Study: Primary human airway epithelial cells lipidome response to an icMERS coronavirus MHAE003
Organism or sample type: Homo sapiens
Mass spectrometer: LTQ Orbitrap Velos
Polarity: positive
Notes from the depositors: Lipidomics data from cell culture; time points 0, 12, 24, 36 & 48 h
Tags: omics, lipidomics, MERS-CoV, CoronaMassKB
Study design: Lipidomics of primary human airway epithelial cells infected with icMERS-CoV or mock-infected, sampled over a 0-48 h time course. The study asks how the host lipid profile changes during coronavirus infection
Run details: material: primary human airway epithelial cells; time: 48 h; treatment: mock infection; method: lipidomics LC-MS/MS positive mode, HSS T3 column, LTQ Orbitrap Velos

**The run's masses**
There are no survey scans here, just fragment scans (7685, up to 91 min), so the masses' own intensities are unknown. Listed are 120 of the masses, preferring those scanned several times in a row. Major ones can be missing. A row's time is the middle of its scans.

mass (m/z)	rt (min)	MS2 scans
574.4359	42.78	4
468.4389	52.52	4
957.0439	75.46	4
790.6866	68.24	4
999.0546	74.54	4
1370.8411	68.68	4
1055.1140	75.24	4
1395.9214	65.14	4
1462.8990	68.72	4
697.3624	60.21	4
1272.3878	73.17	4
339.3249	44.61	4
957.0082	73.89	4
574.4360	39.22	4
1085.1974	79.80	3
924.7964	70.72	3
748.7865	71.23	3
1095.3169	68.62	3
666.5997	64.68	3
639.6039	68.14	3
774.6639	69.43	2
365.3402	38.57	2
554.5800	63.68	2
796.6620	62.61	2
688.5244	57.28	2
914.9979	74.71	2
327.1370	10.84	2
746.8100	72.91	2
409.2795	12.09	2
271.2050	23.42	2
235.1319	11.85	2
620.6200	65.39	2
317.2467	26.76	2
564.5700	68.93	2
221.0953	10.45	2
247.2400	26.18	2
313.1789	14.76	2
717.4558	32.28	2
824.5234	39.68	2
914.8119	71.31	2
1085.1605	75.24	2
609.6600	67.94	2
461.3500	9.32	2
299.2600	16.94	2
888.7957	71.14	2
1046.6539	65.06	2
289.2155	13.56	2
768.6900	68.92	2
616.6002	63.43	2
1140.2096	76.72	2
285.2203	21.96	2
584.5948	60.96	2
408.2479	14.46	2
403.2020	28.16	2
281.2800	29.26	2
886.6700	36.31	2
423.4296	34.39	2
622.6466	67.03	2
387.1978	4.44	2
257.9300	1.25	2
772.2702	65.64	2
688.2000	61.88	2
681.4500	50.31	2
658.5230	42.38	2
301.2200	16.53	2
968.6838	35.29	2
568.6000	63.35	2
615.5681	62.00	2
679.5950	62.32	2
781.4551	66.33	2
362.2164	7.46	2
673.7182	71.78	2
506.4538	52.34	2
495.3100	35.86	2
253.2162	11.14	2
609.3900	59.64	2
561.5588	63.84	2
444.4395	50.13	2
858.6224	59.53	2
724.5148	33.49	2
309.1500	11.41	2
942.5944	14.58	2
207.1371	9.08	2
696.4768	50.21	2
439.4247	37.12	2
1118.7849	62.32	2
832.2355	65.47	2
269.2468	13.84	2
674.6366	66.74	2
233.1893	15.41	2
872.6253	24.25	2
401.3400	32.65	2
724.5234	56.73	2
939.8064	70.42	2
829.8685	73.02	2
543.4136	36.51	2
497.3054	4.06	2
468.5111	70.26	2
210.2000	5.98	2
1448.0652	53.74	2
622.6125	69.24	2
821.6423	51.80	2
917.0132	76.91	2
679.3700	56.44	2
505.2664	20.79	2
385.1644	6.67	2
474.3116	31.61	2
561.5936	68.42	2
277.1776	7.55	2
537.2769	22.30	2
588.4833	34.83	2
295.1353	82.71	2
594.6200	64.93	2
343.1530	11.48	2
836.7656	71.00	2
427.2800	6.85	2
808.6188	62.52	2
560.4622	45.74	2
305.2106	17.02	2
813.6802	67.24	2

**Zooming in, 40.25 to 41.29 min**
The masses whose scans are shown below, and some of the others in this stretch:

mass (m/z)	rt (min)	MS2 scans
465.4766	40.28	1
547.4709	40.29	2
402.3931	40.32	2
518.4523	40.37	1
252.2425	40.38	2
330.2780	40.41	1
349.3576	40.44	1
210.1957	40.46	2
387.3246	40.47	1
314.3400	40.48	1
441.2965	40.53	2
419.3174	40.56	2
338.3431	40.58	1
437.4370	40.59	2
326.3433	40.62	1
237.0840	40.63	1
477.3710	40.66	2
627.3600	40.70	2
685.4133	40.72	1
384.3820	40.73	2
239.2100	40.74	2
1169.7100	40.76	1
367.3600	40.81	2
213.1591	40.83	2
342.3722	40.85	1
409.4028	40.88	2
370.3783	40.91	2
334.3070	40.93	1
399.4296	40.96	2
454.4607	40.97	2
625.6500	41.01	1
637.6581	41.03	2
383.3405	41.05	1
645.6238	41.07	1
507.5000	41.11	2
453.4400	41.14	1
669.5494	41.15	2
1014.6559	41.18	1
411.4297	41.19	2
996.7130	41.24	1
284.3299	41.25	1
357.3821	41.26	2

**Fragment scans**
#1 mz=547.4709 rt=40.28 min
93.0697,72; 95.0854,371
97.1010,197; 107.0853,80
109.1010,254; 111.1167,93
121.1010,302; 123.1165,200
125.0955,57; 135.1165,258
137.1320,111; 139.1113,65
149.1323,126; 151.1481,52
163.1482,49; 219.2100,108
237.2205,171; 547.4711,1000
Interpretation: C35H63O4+; most likely C35H64O5 as [M+H-H2O]+. No structure assigned.
Assigned peaks:
- m/z 93.0697 C7H9+
- m/z 95.0854 C7H11+
- m/z 97.1010 C7H13+
- m/z 107.0853 C8H11+
- m/z 109.1010 C8H13+
- m/z 111.1167 C8H15+
- m/z 121.1010 C9H13+
- m/z 123.1165 C9H15+
- m/z 125.0955 C8H13O+
- m/z 135.1165 C10H15+
- m/z 137.1320 C10H17+
- m/z 139.1113 C9H15O+
- m/z 149.1323 C11H17+
- m/z 151.1481 C11H19+
- m/z 163.1482 C12H19+
- m/z 219.2100 C16H27+
- m/z 237.2205 C16H29O+
- m/z 547.4711 precursor

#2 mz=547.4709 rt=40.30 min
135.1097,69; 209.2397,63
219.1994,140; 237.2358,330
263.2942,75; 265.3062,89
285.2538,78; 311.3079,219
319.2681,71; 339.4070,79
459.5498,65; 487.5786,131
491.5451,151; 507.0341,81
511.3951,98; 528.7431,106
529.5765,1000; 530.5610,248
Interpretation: Composition C35H63O4+; not identified further. A better scan would help confirm this. Some main peaks are unassigned, so the spectrum may be mixed.

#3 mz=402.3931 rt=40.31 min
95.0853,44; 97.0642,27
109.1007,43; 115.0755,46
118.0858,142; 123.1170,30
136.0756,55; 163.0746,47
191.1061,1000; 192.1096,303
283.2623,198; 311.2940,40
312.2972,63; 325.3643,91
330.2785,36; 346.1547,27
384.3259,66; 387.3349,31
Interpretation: Best ion formula, uncertain: C24H52NO3+. A better scan would help confirm this.

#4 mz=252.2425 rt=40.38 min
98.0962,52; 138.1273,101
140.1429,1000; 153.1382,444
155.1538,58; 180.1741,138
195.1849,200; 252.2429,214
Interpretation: C15H30N3+; most likely C15H29N3 as [M+H]+. No structure assigned.
Assigned peaks:
- m/z 98.0962 C6H12N+
- m/z 138.1273 C9H16N+
- m/z 140.1429 C9H18N+
- m/z 153.1382 C9H17N2+ (C6H13N lost)
- m/z 155.1538 C9H19N2+ (C6H11N lost)
- m/z 180.1741 C12H22N+ (C3H8N2 lost)
- m/z 195.1849 C12H23N2+ (C3H7N lost)
- m/z 252.2429 precursor

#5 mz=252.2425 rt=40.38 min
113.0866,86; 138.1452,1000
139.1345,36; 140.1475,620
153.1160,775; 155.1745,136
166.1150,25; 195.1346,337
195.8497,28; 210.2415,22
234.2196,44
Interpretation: Composition C15H30N3+; not identified further. A better scan would help confirm this. Some main peaks are unassigned, so the spectrum may be mixed.

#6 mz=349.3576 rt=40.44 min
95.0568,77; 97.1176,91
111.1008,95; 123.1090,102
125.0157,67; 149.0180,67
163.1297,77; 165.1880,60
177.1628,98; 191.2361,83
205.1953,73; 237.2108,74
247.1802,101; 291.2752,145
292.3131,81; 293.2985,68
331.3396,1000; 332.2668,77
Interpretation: Best ion formula, uncertain: C23H45N2+. A better scan would help confirm this. Some main peaks are unassigned, so the spectrum may be mixed.

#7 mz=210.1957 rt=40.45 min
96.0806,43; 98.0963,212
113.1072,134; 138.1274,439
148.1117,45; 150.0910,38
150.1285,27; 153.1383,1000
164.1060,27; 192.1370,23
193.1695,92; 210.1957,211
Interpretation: C12H24N3+; most likely C12H23N3 as [M+H]+. No structure assigned.
Assigned peaks:
- m/z 96.0806 C6H10N+
- m/z 98.0963 C6H12N+
- m/z 113.1072 C6H13N2+ (C6H11N lost)
- m/z 138.1274 C9H16N+ (C3H8N2 lost)
- m/z 153.1383 C9H17N2+ (C3H7N lost)
- m/z 193.1695 C12H21N2+ (NH3 lost)
- m/z 210.1957 precursor

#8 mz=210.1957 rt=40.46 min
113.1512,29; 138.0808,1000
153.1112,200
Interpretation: Composition C12H24N3+; not identified further. A better scan would help confirm this. Some main peaks are unassigned, so the spectrum may be mixed.

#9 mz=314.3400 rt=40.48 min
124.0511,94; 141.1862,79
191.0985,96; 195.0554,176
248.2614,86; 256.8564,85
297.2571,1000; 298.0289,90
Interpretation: Best ion formula, uncertain: C20H44NO+. A better scan would help confirm this.

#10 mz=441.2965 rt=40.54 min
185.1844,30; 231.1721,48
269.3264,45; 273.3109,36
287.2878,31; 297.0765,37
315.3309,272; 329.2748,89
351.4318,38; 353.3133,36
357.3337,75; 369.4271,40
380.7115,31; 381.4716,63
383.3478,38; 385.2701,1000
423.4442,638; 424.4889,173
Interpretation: Composition C26H42NaO4+; not identified further. Another ion of the same compound would help confirm this.

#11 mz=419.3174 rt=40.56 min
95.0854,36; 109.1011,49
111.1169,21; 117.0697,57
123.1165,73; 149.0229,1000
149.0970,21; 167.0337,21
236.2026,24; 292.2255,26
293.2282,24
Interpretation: C26H43O4+; most likely C26H42O4 as [M+H]+. No structure assigned.
Assigned peaks:
- m/z 109.1011 C8H13+
- m/z 117.0697 C9H9+
- m/z 123.1165 C9H15+
- m/z 149.0229 C8H5O3+

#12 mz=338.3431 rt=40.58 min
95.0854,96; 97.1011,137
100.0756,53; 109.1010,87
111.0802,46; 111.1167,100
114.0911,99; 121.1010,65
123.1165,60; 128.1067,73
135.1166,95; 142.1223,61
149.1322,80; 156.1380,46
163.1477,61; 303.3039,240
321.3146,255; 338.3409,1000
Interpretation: A weak lead: FA 22:1 amide, C22H43NO, [M+H]+.
Assigned peaks:
- m/z 95.0854 C7H11+
- m/z 97.1011 C7H13+
- m/z 100.0756 C5H10NO+
- m/z 109.1010 C8H13+
- m/z 111.0802 C7H11O+
- m/z 111.1167 C8H15+
- m/z 114.0911 C6H12NO+
- m/z 121.1010 C9H13+
- m/z 123.1165 C9H15+
- m/z 128.1067 C7H14NO+
- m/z 135.1166 C10H15+
- m/z 142.1223 C8H16NO+
- m/z 149.1322 C11H17+
- m/z 156.1380 C9H18NO+
- m/z 163.1477 C12H19+
- m/z 303.3039 C22H39+ (H2O + NH3 lost)
- m/z 321.3146 C22H41O+ (NH3 lost)
- m/z 338.3409 precursor

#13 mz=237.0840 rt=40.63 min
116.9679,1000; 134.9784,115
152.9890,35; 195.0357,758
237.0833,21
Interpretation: Likely inorganic or metal-containing ion.

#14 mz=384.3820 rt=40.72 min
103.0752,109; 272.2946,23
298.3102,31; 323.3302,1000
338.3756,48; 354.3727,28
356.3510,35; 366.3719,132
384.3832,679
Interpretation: C24H50NO2+; most likely C24H49NO2 as [M+H]+. No structure assigned.
Assigned peaks:
- m/z 103.0752 C5H11O2+
- m/z 323.3302 C22H43O+ (C2H7NO lost)
- m/z 338.3756 C23H48N+ (CH2O2 lost)
- m/z 366.3719 C24H48NO+ (H2O lost)
- m/z 384.3832 precursor
Possible structures for C24H49NO2 [M+H]+ (probability):
- NAE 22:0, CCCCCCCCCCCCCCCCCCCCCC(=O)NCCO, p=29%
- other, p=71%

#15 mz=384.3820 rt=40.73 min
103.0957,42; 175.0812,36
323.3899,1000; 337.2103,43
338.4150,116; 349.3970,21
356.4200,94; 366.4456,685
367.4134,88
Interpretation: Best ion formula, uncertain: C24H50NO2+. A better scan would help confirm this. Some main peaks are unassigned, so the spectrum may be mixed.

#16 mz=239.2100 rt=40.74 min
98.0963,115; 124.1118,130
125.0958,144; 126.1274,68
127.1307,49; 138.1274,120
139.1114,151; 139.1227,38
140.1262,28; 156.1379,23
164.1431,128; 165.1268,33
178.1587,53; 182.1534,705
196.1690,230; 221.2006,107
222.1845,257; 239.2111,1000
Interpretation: C14H27N2O+; most likely C14H26N2O as [M+H]+. No structure assigned.
Assigned peaks:
- m/z 98.0963 C6H12N+
- m/z 124.1118 C8H14N+
- m/z 125.0958 C8H13O+
- m/z 126.1274 C8H16N+
- m/z 138.1274 C9H16N+
- m/z 139.1114 C9H15O+
- m/z 139.1227 C8H15N2+
- m/z 164.1431 C11H18N+ (C3H9NO lost)
- m/z 165.1268 C11H17O+ (C3H10N2 lost)
- m/z 178.1587 C12H20N+ (C2H7NO lost)
- m/z 182.1534 C11H20NO+ (C3H7N lost)
- m/z 196.1690 C12H22NO+ (C2H5N lost)
- m/z 221.2006 C14H25N2+ (H2O lost)
- m/z 222.1845 C14H24NO+ (NH3 lost)
- m/z 239.2111 precursor

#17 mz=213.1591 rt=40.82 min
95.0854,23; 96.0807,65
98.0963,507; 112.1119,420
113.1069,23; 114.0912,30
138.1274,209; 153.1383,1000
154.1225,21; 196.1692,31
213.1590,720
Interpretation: C11H21N2O2+; most likely C11H20N2O2 as [M+H]+. No structure assigned.
Assigned peaks:
- m/z 96.0807 C6H10N+
- m/z 98.0963 C6H12N+
- m/z 112.1119 C7H14N+
- m/z 138.1274 C9H16N+ (C2H5NO2 lost)
- m/z 153.1383 C9H17N2+ (C2H4O2 lost)
- m/z 213.1590 precursor

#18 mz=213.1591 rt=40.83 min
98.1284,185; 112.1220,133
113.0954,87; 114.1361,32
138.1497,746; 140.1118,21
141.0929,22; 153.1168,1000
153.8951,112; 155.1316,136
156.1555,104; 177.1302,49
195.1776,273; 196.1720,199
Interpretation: Composition C11H21N2O2+; not identified further. A better scan would help confirm this. Some main peaks are unassigned, so the spectrum may be mixed.

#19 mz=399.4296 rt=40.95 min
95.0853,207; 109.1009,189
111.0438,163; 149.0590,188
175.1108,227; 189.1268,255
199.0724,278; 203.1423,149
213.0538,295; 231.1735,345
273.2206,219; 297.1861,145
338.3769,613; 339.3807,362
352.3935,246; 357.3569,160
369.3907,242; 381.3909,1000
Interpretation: Small ions: 109.1009 C8H13+, 95.0853 C7H11+.

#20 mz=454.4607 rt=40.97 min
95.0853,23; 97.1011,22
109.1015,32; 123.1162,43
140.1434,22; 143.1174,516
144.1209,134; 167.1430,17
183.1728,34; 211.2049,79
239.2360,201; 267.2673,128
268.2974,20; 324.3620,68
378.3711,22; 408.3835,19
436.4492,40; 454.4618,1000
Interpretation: Best ion formula, uncertain: C29H60NO2+. A better scan would help confirm this.

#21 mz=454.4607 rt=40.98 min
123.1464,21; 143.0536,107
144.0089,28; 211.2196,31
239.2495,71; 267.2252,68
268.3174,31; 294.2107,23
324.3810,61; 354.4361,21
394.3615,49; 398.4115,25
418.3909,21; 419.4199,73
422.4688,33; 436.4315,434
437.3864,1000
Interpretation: Best ion formula, uncertain: C29H60NO2+. A better scan would help confirm this. Some main peaks are unassigned, so the spectrum may be mixed.

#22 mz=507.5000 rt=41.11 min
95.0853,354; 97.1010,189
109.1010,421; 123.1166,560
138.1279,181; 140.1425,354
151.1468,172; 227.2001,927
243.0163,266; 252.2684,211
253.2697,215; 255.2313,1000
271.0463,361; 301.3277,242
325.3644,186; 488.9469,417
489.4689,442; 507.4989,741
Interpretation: Small ions: 140.1425 C9H18N+, 138.1279 C9H16N+, 123.1166 C9H15+, 109.1010 C8H13+, 97.1010 C7H13+, 95.0853 C7H11+.

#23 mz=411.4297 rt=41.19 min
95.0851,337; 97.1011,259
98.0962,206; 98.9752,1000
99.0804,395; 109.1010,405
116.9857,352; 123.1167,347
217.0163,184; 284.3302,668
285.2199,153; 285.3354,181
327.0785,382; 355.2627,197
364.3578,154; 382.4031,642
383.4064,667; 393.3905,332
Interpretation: Small ions: 123.1167 C9H15+, 109.1010 C8H13+, 98.0962 C6H12N+, 97.1011 C7H13+, 95.0851 C7H11+.

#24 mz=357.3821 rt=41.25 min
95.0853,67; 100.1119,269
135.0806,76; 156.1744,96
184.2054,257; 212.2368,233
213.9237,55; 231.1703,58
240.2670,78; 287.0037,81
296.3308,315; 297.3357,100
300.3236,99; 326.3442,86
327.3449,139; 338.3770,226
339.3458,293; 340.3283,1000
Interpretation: Small ions: 156.1744 C10H22N+, 135.0806 C9H11O+, 100.1119 C6H14N+, 95.0853 C7H11+.

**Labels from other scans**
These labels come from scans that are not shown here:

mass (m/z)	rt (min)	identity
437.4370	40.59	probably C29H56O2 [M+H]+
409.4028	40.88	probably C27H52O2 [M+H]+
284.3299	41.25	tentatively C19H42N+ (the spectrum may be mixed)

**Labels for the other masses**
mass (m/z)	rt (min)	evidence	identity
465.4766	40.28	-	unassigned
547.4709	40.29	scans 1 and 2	probably C35H64O5 [M+H-H2O]+
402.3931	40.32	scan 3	tentatively C24H52NO3+
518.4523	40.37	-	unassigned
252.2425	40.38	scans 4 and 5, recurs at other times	probably C15H29N3 [M+H]+ (perhaps background, or a peak's tail)
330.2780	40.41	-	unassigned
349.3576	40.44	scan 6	tentatively C23H45N2+ (the spectrum may be mixed)
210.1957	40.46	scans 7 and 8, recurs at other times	probably C12H23N3 [M+H]+ (perhaps background, or a peak's tail)
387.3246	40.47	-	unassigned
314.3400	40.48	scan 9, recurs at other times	tentatively C20H44NO+ (perhaps background, or a peak's tail)
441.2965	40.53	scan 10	probably C26H42NaO4+
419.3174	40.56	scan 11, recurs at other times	probably C26H42O4 [M+H]+ (perhaps background, or a peak's tail)
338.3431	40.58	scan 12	tentatively FA 22:1 amide, C22H43NO [M+H]+, usually a lab contaminant
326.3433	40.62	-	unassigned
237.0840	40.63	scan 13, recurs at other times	probably an inorganic or metal-containing ion (perhaps background, or a peak's tail)
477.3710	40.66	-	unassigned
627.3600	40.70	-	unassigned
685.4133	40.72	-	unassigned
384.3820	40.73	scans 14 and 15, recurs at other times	probably C24H49NO2 [M+H]+ (perhaps background, or a peak's tail)
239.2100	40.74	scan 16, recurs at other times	probably C14H26N2O [M+H]+ (perhaps background, or a peak's tail)
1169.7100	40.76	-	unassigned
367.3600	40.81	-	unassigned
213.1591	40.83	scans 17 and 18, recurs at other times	probably C11H20N2O2 [M+H]+ (perhaps background, or a peak's tail)
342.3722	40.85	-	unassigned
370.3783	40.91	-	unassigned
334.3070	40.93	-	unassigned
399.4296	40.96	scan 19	unassigned
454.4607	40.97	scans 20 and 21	tentatively C29H60NO2+
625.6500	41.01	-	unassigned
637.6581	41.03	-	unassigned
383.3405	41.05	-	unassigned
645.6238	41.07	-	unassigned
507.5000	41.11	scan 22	unassigned
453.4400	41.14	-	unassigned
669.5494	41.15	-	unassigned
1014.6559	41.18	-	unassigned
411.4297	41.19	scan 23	unassigned
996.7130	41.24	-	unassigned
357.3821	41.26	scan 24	unassigned